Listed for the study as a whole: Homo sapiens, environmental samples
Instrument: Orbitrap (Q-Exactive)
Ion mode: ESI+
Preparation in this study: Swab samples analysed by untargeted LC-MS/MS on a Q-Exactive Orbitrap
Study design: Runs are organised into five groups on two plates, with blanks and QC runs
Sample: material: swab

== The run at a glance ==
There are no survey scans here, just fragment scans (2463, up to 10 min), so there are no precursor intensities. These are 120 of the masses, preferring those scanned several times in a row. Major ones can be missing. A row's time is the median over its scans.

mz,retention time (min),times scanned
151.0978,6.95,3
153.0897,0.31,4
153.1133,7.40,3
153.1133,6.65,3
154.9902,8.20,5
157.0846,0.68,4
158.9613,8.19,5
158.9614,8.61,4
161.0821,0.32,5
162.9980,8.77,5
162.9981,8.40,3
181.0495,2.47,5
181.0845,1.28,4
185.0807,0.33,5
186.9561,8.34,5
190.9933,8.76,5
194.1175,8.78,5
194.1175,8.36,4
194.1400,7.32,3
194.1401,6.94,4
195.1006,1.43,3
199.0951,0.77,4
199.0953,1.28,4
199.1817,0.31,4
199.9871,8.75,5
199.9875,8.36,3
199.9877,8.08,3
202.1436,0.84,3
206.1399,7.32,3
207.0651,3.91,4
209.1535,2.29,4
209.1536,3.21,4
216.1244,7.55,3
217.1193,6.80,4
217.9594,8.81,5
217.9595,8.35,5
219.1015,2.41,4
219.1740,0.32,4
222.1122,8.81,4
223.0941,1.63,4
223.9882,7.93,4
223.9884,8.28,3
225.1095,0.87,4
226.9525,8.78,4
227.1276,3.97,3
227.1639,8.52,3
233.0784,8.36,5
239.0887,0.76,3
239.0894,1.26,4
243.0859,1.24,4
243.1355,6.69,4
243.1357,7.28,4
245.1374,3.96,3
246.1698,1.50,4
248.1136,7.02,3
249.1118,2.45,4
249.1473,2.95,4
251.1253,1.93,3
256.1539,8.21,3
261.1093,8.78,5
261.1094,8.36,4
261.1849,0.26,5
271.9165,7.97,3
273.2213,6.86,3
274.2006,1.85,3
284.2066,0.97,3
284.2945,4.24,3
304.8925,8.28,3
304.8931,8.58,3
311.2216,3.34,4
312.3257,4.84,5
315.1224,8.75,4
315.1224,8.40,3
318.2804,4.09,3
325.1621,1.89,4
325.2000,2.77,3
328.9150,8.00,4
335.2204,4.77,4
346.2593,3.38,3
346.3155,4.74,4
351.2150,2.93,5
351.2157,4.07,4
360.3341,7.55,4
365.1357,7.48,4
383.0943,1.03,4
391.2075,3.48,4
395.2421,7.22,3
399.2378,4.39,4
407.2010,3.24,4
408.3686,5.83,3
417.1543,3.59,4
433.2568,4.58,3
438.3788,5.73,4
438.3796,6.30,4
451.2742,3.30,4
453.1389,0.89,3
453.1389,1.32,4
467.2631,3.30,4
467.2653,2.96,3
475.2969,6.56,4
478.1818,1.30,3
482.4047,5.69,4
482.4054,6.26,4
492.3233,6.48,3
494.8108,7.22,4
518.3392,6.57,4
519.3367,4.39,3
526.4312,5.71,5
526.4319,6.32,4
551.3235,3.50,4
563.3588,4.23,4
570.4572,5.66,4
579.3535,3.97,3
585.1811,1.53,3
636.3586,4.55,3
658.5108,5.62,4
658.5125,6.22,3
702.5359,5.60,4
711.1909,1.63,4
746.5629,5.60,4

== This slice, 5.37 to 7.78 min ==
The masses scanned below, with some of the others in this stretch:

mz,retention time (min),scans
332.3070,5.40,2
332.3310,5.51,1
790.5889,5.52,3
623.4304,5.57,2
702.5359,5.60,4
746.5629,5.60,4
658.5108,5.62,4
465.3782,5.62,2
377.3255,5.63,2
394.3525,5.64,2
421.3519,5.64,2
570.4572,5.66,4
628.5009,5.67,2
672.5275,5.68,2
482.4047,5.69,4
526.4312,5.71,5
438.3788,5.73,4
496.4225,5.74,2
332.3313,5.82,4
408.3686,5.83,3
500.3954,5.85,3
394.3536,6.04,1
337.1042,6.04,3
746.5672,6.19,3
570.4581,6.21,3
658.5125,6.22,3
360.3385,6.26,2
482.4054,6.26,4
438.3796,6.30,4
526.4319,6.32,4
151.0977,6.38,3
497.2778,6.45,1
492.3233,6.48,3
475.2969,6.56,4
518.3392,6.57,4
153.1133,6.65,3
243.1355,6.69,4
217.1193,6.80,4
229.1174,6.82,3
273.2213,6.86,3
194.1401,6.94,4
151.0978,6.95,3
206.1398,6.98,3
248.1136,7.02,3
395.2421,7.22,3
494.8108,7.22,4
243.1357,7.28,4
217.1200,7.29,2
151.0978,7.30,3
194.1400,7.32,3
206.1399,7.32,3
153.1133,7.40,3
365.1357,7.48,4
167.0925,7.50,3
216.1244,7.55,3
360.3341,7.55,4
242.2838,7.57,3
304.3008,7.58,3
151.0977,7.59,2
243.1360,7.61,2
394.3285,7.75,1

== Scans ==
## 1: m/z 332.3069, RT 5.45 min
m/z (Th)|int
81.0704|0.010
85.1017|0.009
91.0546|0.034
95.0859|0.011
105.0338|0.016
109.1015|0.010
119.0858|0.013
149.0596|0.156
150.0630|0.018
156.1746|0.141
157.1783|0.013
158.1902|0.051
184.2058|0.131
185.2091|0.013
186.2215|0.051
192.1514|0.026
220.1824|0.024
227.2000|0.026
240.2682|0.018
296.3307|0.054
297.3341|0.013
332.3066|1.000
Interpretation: Precursor loses HCl to 296.3307. Small ions: 158.1902 C10H24N+, 156.1746 C10H22N+, 119.0858 C9H11+, 109.1015 C8H13+, 95.0859 C7H11+, 91.0546 C7H7+, 85.1017 C6H13+, 81.0704 C6H9+. Formula: undetermined. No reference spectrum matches.

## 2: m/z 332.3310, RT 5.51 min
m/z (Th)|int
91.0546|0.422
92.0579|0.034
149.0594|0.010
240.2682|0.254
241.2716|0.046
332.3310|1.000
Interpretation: Benzyl-dimethyl-tetradecylammonium, CCCCCCCCCCCCCC[N+](C)(C)Cc1ccccc1 or a close isomer (C23H42N, [M]+). (p = 0.94). Class: Benzene and substituted derivatives.
Peak formulas, by exact mass:
  91.0546: C7H7+
  240.2682: C16H34N+ (C7H8 lost)
  332.3310: C23H42N+ (precursor)

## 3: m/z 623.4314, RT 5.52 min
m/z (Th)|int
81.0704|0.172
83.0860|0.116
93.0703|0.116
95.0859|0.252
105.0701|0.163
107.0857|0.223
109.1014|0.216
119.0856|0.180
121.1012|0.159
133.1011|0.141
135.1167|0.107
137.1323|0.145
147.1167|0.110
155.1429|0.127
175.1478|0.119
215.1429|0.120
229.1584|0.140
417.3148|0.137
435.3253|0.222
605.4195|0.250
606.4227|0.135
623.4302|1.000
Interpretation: The ion is C39H59O6+. (p = 0.96).
Peak formulas, by exact mass:
  81.0704: C6H9+
  83.0860: C6H11+
  93.0703: C7H9+
  95.0859: C7H11+
  105.0701: C8H9+
  107.0857: C8H11+
  109.1014: C8H13+
  119.0856: C9H11+
  133.1011: C10H13+
  135.1167: C10H15+
  137.1323: C10H17+
  147.1167: C11H15+
  155.1429: C10H19O+
  175.1478: C13H19+
  215.1429: C15H19O+
  229.1584: C16H21O+
  417.3148: C30H41O+
  435.3253: C30H43O2+
  605.4195: C39H57O5+ (H2O lost)
  623.4302: C39H59O6+ (precursor)

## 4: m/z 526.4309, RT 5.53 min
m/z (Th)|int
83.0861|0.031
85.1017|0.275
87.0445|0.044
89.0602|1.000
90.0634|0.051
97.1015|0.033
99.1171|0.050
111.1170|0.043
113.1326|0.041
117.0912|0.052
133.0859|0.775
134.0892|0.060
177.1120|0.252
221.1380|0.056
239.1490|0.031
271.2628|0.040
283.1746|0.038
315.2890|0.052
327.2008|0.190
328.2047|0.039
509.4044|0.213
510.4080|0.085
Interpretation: Likely formula C27H56O8 ([M+NH4]+, ion C27H60NO8+). (p = 0.95). Class: Organooxygen compounds.
Peak formulas, by exact mass:
  85.1017: C6H13+
  87.0445: C4H7O2+
  99.1171: C7H15+
  111.1170: C8H15+
  113.1326: C8H17+
  117.0912: C6H13O2+
  327.2008: C14H31O8+
  509.4044: C27H57O8+ (NH3 lost)
Chance of each structure for C27H56O8 [M+NH4]+:
  CCCCCCCCCCCCCOCCOCCOCCOCCOCCOCCOCCO: 0.19
  CCCCCCCCCCCC(C)OCCOCCOCCOCCOCCOCCOCCO (in silico): 0.10
  none of these: 0.71

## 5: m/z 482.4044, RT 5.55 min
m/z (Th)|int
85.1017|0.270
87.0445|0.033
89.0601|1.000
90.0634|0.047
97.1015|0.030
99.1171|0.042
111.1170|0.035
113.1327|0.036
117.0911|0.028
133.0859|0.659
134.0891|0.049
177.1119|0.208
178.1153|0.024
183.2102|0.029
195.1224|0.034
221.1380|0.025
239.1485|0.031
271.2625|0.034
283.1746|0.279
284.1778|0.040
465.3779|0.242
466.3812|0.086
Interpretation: Likely formula C25H52O7 ([M+NH4]+, ion C25H56NO7+). (p = 0.99). Class: Organooxygen compounds.
Peak formulas, by exact mass:
  85.1017: C6H13+
  99.1171: C7H15+
  283.1746: C12H27O7+
  465.3779: C25H53O7+ (NH3 lost)

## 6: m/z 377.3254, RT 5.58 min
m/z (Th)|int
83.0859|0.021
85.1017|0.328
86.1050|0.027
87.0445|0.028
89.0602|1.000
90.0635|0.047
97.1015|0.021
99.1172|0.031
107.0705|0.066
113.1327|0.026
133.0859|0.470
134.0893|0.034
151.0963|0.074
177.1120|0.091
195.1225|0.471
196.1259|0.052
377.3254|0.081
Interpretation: The ion is C21H45O5+. (p = 1.00). Class: Organooxygen compounds.
Peak formulas, by exact mass:
  85.1017: C6H13+
  107.0705: C4H11O3+
  151.0963: C6H15O4+
  195.1225: C8H19O5+
  377.3254: C21H45O5+ (precursor)

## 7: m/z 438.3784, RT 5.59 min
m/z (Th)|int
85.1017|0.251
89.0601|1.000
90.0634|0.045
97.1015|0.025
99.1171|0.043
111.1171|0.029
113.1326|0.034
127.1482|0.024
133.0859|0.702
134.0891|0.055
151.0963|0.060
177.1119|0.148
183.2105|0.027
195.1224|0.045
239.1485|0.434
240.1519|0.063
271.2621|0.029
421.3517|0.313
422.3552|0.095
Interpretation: Likely formula C23H48O6 ([M+NH4]+, ion C23H52NO6+). (p = 0.99). Class: Organooxygen compounds.
Peak formulas, by exact mass:
  85.1017: C6H13+
  99.1171: C7H15+
  151.0963: C6H15O4+
  195.1224: C8H19O5+
  239.1485: C10H23O6+
  421.3517: C23H49O6+ (NH3 lost)

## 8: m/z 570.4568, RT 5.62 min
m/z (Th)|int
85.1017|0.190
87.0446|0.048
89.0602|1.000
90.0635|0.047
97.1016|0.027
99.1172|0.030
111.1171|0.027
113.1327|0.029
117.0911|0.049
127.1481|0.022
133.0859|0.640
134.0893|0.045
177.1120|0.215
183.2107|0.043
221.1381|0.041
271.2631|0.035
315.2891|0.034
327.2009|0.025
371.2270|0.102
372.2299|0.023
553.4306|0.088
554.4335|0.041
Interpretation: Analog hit: Polidocanol | CCCCCCCCCCCCOCCOCCOCCOCCOCCOCCOCCOCCOCCO | [M+NH4]+ | delta -30.0106 | -CH2O. Formula C29H60O9, [M+NH4]+. The scaffold is a hypothesis.
Peak formulas, by exact mass:
  85.1017: C6H13+
  87.0446: C4H7O2+
  89.0602: C4H9O2+
  97.1016: C7H13+
  99.1172: C7H15+
  111.1171: C8H15+
  113.1327: C8H17+
  117.0911: C6H13O2+
  127.1481: C9H19+
  133.0859: C6H13O3+
  177.1120: C8H17O4+
  183.2107: C13H27+
  221.1381: C10H21O5+
  271.2631: C17H35O2+
  327.2009: C14H31O8+
  371.2270: C16H35O9+
  553.4306: C29H61O9+ (NH3 lost)

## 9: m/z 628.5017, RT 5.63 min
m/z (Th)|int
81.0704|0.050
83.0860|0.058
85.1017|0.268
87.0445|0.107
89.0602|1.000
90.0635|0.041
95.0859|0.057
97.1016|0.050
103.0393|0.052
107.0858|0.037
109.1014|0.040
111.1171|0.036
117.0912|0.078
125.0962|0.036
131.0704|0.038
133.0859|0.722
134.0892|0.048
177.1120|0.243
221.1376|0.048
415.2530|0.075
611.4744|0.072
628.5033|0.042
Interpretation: Level 3: related to the [M+NH4]+ ion of Polidocanol, CCCCCCCCCCCCOCCOCCOCCOCCOCCOCCOCCOCCOCCO, with +C2H4 (+28.0313 Da). Likely C32H66O10, observed as [M+NH4]+. Likely change: C2H4 more (chain two carbons longer, or two methyls). The link is tentative.
Peak formulas, by exact mass:
  83.0860: C6H11+
  85.1017: C6H13+
  87.0445: C4H7O2+
  89.0602: C4H9O2+
  97.1016: C7H13+
  111.1171: C8H15+
  117.0912: C6H13O2+
  131.0704: C6H11O3+
  133.0859: C6H13O3+
  177.1120: C8H17O4+
  221.1376: C10H21O5+
  415.2530: C18H39O10+
  611.4744: C32H67O10+ (NH3 lost)
  628.5033: C32H70NO10+ (precursor)

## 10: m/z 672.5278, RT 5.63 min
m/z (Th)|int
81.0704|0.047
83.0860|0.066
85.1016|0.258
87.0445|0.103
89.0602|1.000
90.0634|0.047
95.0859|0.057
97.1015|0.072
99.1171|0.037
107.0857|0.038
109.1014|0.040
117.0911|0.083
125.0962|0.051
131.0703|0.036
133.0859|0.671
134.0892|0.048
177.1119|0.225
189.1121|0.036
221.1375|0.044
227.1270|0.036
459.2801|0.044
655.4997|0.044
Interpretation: Likely formula C34H70O11 ([M+NH4]+, ion C34H74NO11+). (p = 0.99). Class: Organooxygen compounds.
Peak formulas, by exact mass:
  81.0704: C6H9+
  83.0860: C6H11+
  85.1016: C6H13+
  87.0445: C4H7O2+
  89.0602: C4H9O2+
  95.0859: C7H11+
  97.1015: C7H13+
  117.0911: C6H13O2+
  133.0859: C6H13O3+
  177.1119: C8H17O4+
  221.1375: C10H21O5+
  459.2801: C20H43O11+
  655.4997: C34H71O11+ (NH3 lost)
Chance of each structure for C34H70O11 [M+NH4]+:
  CCCCCCCCCCCCCCOCCOCCOCCOCCOCCOCCOCCOCCOCCOCCO: 0.50
  none of these: 0.50

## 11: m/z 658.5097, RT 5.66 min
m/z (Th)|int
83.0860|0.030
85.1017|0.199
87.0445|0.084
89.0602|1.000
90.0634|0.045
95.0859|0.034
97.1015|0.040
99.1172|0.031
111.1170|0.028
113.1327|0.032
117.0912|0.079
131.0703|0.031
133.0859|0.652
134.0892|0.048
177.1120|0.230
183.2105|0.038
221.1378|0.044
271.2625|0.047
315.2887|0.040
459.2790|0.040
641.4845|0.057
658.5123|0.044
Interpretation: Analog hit: Polidocanol | CCCCCCCCCCCCOCCOCCOCCOCCOCCOCCOCCOCCOCCO | [M+NH4]+ | delta +58.0419 | +C3H6O. Likely C33H68O11, observed as [M+NH4]+. The formula is firmer than the structure.
Peak formulas, by exact mass:
  83.0860: C6H11+
  85.1017: C6H13+
  87.0445: C4H7O2+
  89.0602: C4H9O2+
  97.1015: C7H13+
  99.1172: C7H15+
  111.1170: C8H15+
  113.1327: C8H17+
  117.0912: C6H13O2+
  131.0703: C6H11O3+
  133.0859: C6H13O3+
  177.1120: C8H17O4+
  221.1378: C10H21O5+
  271.2625: C17H35O2+
  315.2887: C19H39O3+
  641.4845: C33H69O11+ (NH3 lost)
  658.5123: C33H72NO11+ (precursor)

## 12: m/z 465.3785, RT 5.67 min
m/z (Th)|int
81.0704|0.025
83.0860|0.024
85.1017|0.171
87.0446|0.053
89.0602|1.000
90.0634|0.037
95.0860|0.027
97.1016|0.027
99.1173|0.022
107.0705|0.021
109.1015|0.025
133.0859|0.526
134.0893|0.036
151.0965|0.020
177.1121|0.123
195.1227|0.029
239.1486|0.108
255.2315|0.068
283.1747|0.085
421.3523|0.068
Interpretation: Elutes with scan 5, and together they fit one molecule, C25H52O7, as [M+NH4]+ there and [M+H]+ here. The ion is then C25H53O7+.
Peak formulas, by exact mass:
  85.1017: C6H13+
  87.0446: C4H7O2+
  239.1486: C10H23O6+
  255.2315: C16H31O2+
  283.1747: C12H27O7+
  421.3523: C23H49O6+ (C2H4O lost)

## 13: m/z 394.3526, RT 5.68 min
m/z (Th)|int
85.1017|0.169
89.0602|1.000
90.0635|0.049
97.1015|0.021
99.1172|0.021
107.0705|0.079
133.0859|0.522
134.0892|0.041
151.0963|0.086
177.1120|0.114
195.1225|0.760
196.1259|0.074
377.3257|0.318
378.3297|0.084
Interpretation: Likely formula C21H44O5 ([M+NH4]+, ion C21H48NO5+). (p = 0.97). Class: Organooxygen compounds.
Peak formulas, by exact mass:
  85.1017: C6H13+
  107.0705: C4H11O3+
  151.0963: C6H15O4+
  195.1225: C8H19O5+
  377.3257: C21H45O5+ (NH3 lost)

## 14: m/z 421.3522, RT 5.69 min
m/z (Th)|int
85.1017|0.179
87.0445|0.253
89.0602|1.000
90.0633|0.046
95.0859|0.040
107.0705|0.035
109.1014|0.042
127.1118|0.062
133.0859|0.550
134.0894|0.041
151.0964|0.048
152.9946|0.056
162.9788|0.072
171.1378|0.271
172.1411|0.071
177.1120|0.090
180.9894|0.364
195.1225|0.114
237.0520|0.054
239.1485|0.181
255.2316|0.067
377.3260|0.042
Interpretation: Likely formula C23H48O6 ([M+H]+, ion C23H49O6+). (p = 0.97). Class: Organooxygen compounds.
Peak formulas, by exact mass:
  85.1017: C6H13+
  87.0445: C4H7O2+
  109.1014: C8H13+
  127.1118: C8H15O+
  151.0964: C6H15O4+
  171.1378: C10H19O2+
  195.1225: C8H19O5+
  239.1485: C10H23O6+
  377.3260: C21H45O5+ (C2H4O lost)

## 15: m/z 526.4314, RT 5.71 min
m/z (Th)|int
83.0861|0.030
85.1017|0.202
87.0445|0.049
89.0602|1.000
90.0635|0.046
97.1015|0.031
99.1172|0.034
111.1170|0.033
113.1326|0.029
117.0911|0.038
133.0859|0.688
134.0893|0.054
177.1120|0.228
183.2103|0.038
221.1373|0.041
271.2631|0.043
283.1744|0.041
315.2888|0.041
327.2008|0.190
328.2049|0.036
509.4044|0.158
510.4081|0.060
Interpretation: Likely formula C27H56O8 ([M+NH4]+, ion C27H60NO8+). (p = 0.95). Class: Organooxygen compounds.
Peak formulas, by exact mass:
  85.1017: C6H13+
  87.0445: C4H7O2+
  271.2631: C17H35O2+
  283.1744: C12H27O7+
  327.2008: C14H31O8+
  509.4044: C27H57O8+ (NH3 lost)
Chance of each structure for C27H56O8 [M+NH4]+:
  CCCCCCCCCCCCCOCCOCCOCCOCCOCCOCCOCCO: 0.19
  CCCCCCCCCCCC(C)OCCOCCOCCOCCOCCOCCOCCO (in silico): 0.10
  none of these: 0.71

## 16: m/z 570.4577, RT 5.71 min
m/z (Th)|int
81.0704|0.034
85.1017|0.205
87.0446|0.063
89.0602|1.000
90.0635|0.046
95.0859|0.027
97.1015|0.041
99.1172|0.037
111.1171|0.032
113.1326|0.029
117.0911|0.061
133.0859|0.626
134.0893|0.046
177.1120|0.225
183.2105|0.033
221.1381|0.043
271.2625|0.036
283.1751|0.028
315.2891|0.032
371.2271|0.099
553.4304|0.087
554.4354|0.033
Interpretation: Level 3: related to the [M+NH4]+ ion of Polidocanol, CCCCCCCCCCCCOCCOCCOCCOCCOCCOCCOCCOCCOCCO, with -CH2O (-30.0106 Da). Likely C29H60O9, observed as [M+NH4]+. The scaffold is a hypothesis.
Peak formulas, by exact mass:
  85.1017: C6H13+
  87.0446: C4H7O2+
  89.0602: C4H9O2+
  97.1015: C7H13+
  99.1172: C7H15+
  111.1171: C8H15+
  113.1326: C8H17+
  117.0911: C6H13O2+
  133.0859: C6H13O3+
  177.1120: C8H17O4+
  183.2105: C13H27+
  221.1381: C10H21O5+
  271.2625: C17H35O2+
  283.1751: C12H27O7+
  371.2271: C16H35O9+
  553.4304: C29H61O9+ (NH3 lost)

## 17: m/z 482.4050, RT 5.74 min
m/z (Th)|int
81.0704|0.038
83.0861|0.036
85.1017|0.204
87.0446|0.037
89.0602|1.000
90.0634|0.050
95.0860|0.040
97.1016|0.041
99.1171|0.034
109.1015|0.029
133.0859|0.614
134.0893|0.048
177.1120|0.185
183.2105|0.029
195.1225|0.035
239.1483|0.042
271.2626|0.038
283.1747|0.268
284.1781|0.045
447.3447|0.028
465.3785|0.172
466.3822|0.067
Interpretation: Likely formula C25H52O7 ([M+NH4]+, ion C25H56NO7+). (p = 0.99). Class: Organooxygen compounds.
Peak formulas, by exact mass:
  85.1017: C6H13+
  97.1016: C7H13+
  239.1483: C10H23O6+
  283.1747: C12H27O7+
  465.3785: C25H53O7+ (NH3 lost)

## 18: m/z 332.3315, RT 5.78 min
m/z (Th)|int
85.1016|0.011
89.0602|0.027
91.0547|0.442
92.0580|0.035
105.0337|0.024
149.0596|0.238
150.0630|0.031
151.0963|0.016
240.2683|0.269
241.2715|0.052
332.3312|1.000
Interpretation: The ion is C23H42N+. (p = 1.00). Class: Benzene and substituted derivatives.
Peak formulas, by exact mass:
  91.0547: C7H7+
  240.2683: C16H34N+ (C7H8 lost)
  332.3312: C23H42N+ (precursor)

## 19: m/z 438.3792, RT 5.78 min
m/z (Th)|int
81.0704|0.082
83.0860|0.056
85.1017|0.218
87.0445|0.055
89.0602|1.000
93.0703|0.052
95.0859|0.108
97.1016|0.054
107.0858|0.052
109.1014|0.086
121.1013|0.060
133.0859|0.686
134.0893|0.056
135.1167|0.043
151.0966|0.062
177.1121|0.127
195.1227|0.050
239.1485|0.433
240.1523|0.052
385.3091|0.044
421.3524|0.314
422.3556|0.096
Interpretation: Likely formula C23H48O6 ([M+NH4]+, ion C23H52NO6+). (p = 0.96). Class: Organooxygen compounds.
Peak formulas, by exact mass:
  81.0704: C6H9+
  83.0860: C6H11+
  85.1017: C6H13+
  87.0445: C4H7O2+
  93.0703: C7H9+
  95.0859: C7H11+
  97.1016: C7H13+
  107.0858: C8H11+
  109.1014: C8H13+
  135.1167: C10H15+
  151.0966: C6H15O4+
  195.1227: C8H19O5+
  239.1485: C10H23O6+
  421.3524: C23H49O6+ (NH3 lost)

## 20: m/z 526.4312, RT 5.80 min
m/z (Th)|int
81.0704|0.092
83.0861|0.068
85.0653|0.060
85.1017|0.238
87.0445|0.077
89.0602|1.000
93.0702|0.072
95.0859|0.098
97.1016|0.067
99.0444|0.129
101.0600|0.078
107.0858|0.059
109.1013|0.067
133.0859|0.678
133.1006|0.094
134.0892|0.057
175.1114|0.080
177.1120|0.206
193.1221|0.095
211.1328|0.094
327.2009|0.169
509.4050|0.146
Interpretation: Likely formula C27H56O8 ([M+NH4]+, ion C27H60NO8+). (p = 0.92). Class: Organooxygen compounds.
Peak formulas, by exact mass:
  81.0704: C6H9+
  83.0861: C6H11+
  85.0653: C5H9O+
  85.1017: C6H13+
  87.0445: C4H7O2+
  93.0702: C7H9+
  95.0859: C7H11+
  97.1016: C7H13+
  99.0444: C5H7O2+
  101.0600: C5H9O2+
  107.0858: C8H11+
  109.1013: C8H13+
  133.1006: C10H13+
  175.1114: C12H15O+
  193.1221: C12H17O2+
  211.1328: C12H19O3+
  327.2009: C14H31O8+
  509.4050: C27H57O8+ (NH3 lost)

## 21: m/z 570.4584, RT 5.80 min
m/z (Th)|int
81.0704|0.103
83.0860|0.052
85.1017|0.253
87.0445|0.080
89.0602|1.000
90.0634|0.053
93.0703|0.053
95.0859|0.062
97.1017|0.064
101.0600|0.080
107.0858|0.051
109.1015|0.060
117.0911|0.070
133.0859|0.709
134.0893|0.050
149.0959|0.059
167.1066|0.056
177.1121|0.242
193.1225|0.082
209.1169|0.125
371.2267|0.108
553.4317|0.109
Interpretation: Likely formula C29H60O9 ([M+NH4]+, ion C29H64NO9+). (p = 0.94). Class: Organooxygen compounds.
Peak formulas, by exact mass:
  81.0704: C6H9+
  83.0860: C6H11+
  85.1017: C6H13+
  87.0445: C4H7O2+
  89.0602: C4H9O2+
  93.0703: C7H9+
  95.0859: C7H11+
  97.1017: C7H13+
  101.0600: C5H9O2+
  107.0858: C8H11+
  109.1015: C8H13+
  117.0911: C6H13O2+
  133.0859: C6H13O3+
  167.1066: C10H15O2+
  177.1121: C8H17O4+
  193.1225: C12H17O2+
  209.1169: C12H17O3+
  371.2267: C16H35O9+
  553.4317: C29H61O9+ (NH3 lost)

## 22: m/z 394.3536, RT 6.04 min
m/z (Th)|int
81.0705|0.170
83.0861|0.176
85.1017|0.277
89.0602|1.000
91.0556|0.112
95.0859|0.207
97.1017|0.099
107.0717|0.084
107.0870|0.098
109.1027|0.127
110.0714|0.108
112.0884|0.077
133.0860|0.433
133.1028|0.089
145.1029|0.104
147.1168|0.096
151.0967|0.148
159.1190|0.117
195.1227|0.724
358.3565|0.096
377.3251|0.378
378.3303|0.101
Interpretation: Likely formula C21H44O5 ([M+NH4]+, ion C21H48NO5+). (p = 0.82). Class: Organooxygen compounds.
Peak formulas, by exact mass:
  81.0705: C6H9+
  83.0861: C6H11+
  85.1017: C6H13+
  95.0859: C7H11+
  97.1017: C7H13+
  147.1168: C11H15+
  151.0967: C6H15O4+
  195.1227: C8H19O5+
  377.3251: C21H45O5+ (NH3 lost)
Chance of each structure for C21H44O5 [M+NH4]+:
  2-[2-[2-(2-tridecoxyethoxy)ethoxy]ethoxy]ethanol, CCCCCCCCCCCCCOCCOCCOCCOCCO: 0.19
  none of these: 0.81

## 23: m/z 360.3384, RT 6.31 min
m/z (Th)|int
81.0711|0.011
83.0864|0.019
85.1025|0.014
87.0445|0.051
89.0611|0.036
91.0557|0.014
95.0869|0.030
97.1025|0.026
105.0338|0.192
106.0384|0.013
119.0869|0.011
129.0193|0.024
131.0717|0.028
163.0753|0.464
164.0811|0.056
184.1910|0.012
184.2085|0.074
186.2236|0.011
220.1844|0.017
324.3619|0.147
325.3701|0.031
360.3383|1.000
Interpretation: Precursor loses HCl to 324.3619. Small ions: 87.0445 C4H7O2+. Formula: undetermined. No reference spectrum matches.

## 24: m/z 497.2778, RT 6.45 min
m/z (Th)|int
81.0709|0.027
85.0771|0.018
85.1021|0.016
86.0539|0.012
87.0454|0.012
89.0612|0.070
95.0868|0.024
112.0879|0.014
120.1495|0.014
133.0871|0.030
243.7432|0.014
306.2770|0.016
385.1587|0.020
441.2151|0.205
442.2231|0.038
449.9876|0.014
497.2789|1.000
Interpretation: Tentative composition C28H33N8O+. This scan alone may not settle the call. (p = 0.70).
Peak formulas, by exact mass:
  85.1021: C6H13+
  441.2151: C24H25N8O+ (C4H8 lost)
  442.2231: C24H26N8O+•
  497.2789: C28H33N8O+ (precursor)
Chance of each structure for C28H32N8O [M+H]+:
  CC(C)(C)N1CC2CC1CN2c1ccc(NC2=NC=C(c3ccc4c(c3)CNC4=O)N3NCN=C23)cc1: 0.17
  none of these: 0.83

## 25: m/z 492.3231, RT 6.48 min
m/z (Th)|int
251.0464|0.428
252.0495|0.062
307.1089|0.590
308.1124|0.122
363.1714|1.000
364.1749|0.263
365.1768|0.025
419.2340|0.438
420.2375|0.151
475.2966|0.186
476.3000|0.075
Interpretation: Tentatively bis(2,4-ditert-butylphenyl) hydrogen phosphate, CC(C)(C)c1ccc(OP(=O)(O)Oc2ccc(C(C)(C)C)cc2C(C)(C)C)c(C(C)(C)C)c1 (C28H43O4P, [M+NH4]+). (p = 0.64). Class: Organic phosphoric acids and derivatives.
Peak formulas, by exact mass:
  251.0464: C12H12O4P+
  307.1089: C16H20O4P+
  363.1714: C20H28O4P+
  419.2340: C24H36O4P+ (C4H11N lost)
  475.2966: C28H44O4P+ (NH3 lost)
Chance of each structure for C28H43O4P [M+NH4]+:
  bis(2,4-ditert-butylphenyl) hydrogen phosphate, CC(C)(C)c1ccc(OP(=O)(O)Oc2ccc(C(C)(C)C)cc2C(C)(C)C)c(C(C)(C)C)c1: 0.64
  bis(2,6-ditert-butylphenyl) hydrogen phosphate, CC(C)(C)c1cccc(C(C)(C)C)c1OP(=O)(O)Oc1c(C(C)(C)C)cccc1C(C)(C)C: 0.04
  bis(3,5-ditert-butylphenyl) hydrogen phosphate, CC(C)(C)c1cc(OP(=O)(O)Oc2cc(C(C)(C)C)cc(C(C)(C)C)c2)cc(C(C)(C)C)c1: 0.03
  none of these: 0.29

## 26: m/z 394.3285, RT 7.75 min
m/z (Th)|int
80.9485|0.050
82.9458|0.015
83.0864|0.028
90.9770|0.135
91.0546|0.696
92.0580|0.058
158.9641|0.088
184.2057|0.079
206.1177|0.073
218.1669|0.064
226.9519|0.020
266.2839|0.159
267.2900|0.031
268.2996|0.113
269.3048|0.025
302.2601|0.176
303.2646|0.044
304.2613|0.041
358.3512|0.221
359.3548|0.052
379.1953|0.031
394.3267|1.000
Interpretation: Precursor loses HCl to 358.3512. Small ions: 91.0546 C7H7+. Formula: undetermined. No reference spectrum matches.

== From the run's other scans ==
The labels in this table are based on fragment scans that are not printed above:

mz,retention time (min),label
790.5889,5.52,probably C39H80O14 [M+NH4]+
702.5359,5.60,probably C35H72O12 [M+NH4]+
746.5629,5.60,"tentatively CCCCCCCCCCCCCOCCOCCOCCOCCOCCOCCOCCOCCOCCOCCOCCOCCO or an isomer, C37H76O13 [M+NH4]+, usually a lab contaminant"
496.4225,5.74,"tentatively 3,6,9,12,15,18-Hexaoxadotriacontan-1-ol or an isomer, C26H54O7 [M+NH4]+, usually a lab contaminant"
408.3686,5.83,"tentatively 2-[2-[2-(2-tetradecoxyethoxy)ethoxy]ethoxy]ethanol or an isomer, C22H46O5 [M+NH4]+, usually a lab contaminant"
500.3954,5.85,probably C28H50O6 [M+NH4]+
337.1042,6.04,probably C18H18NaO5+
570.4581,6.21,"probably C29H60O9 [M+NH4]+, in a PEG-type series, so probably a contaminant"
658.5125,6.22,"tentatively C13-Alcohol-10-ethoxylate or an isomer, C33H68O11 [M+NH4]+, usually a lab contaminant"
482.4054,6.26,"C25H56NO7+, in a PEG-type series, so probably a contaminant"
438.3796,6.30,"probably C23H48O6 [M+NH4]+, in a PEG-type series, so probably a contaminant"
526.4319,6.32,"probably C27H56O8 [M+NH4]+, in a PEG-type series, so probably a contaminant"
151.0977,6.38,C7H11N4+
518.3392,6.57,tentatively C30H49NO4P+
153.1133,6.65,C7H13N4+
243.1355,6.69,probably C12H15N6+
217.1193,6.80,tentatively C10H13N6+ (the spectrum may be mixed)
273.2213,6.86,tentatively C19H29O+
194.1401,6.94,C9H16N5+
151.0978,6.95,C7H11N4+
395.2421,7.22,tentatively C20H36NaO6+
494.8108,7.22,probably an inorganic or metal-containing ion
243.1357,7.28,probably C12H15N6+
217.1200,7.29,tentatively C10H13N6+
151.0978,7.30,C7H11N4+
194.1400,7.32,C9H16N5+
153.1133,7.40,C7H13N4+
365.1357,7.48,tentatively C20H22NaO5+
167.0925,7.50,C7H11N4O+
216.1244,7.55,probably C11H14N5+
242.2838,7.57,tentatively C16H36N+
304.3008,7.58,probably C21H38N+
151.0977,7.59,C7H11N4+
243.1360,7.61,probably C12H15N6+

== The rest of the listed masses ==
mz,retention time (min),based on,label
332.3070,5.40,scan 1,unknown
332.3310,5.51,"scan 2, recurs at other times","Benzyl-dimethyl-tetradecylammonium or an isomer, C23H42N [M]+, usually a lab contaminant (perhaps background, or a peak's tail)"
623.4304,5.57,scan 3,C39H59O6+
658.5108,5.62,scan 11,probably C33H68O11 [M+NH4]+
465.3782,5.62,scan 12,"probably C25H52O7 [M+H]+, in a PEG-type series, so probably a contaminant"
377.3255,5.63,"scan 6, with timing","probably [M+H]+ of the molecule that gives 394.3525 (C21H44O5), in a PEG-type series, so probably a contaminant"
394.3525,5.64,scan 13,"probably C21H44O5 [M+NH4]+, in a PEG-type series, so probably a contaminant"
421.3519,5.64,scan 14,"probably C23H48O6 [M+H]+, in a PEG-type series, so probably a contaminant"
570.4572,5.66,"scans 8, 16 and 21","probably C29H60O9 [M+NH4]+, in a PEG-type series, so probably a contaminant"
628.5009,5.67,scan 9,"probably C32H66O10 [M+NH4]+, in a PEG-type series, so probably a contaminant"
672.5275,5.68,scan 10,"probably C34H70O11 [M+NH4]+, in a PEG-type series, so probably a contaminant"
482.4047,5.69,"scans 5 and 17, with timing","probably [M+NH4]+ of the molecule that gives 465.3782 (C25H52O7), in a PEG-type series, so probably a contaminant"
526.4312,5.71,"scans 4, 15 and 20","probably C27H56O8 [M+NH4]+, in a PEG-type series, so probably a contaminant"
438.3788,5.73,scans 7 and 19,"probably C23H48O6 [M+NH4]+, in a PEG-type series, so probably a contaminant"
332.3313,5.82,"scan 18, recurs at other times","C23H42N+ (perhaps background, or a peak's tail)"
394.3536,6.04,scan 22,"probably C21H44O5 [M+NH4]+, in a PEG-type series, so probably a contaminant"
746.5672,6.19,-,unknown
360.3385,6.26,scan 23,unknown
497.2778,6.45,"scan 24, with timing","tentatively C28H33N8O+, though it may just be [M+Na]+ of the molecule that gives 492.3233 (C28H43O4P), usually a lab contaminant"
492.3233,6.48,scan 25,"tentatively bis(2,4-ditert-butylphenyl) hydrogen phosphate, C28H43O4P [M+NH4]+, usually a lab contaminant"
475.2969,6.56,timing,"probably [M+H]+ of the molecule that gives 492.3233 (C28H43O4P), usually a lab contaminant"
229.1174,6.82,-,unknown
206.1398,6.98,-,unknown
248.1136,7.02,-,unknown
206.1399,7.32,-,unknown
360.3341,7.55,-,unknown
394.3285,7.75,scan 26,unknown

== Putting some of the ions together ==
- At 5.62 min, 2 masses probably come from one molecule, C25H52O7, in a PEG-type series, so probably a contaminant: 465.3782 [M+H]+ and 482.4047 [M+NH4]+.
- At 5.64 min, 2 masses probably come from one molecule, C21H44O5, in a PEG-type series, so probably a contaminant: 394.3525 [M+NH4]+ and 377.3255 [M+H]+.
- At 6.48 min, 2 masses probably come from one molecule, tentatively bis(2,4-ditert-butylphenyl) hydrogen phosphate (C28H43O4P), usually a lab contaminant: 492.3233 [M+NH4]+ and 475.2969 [M+H]+.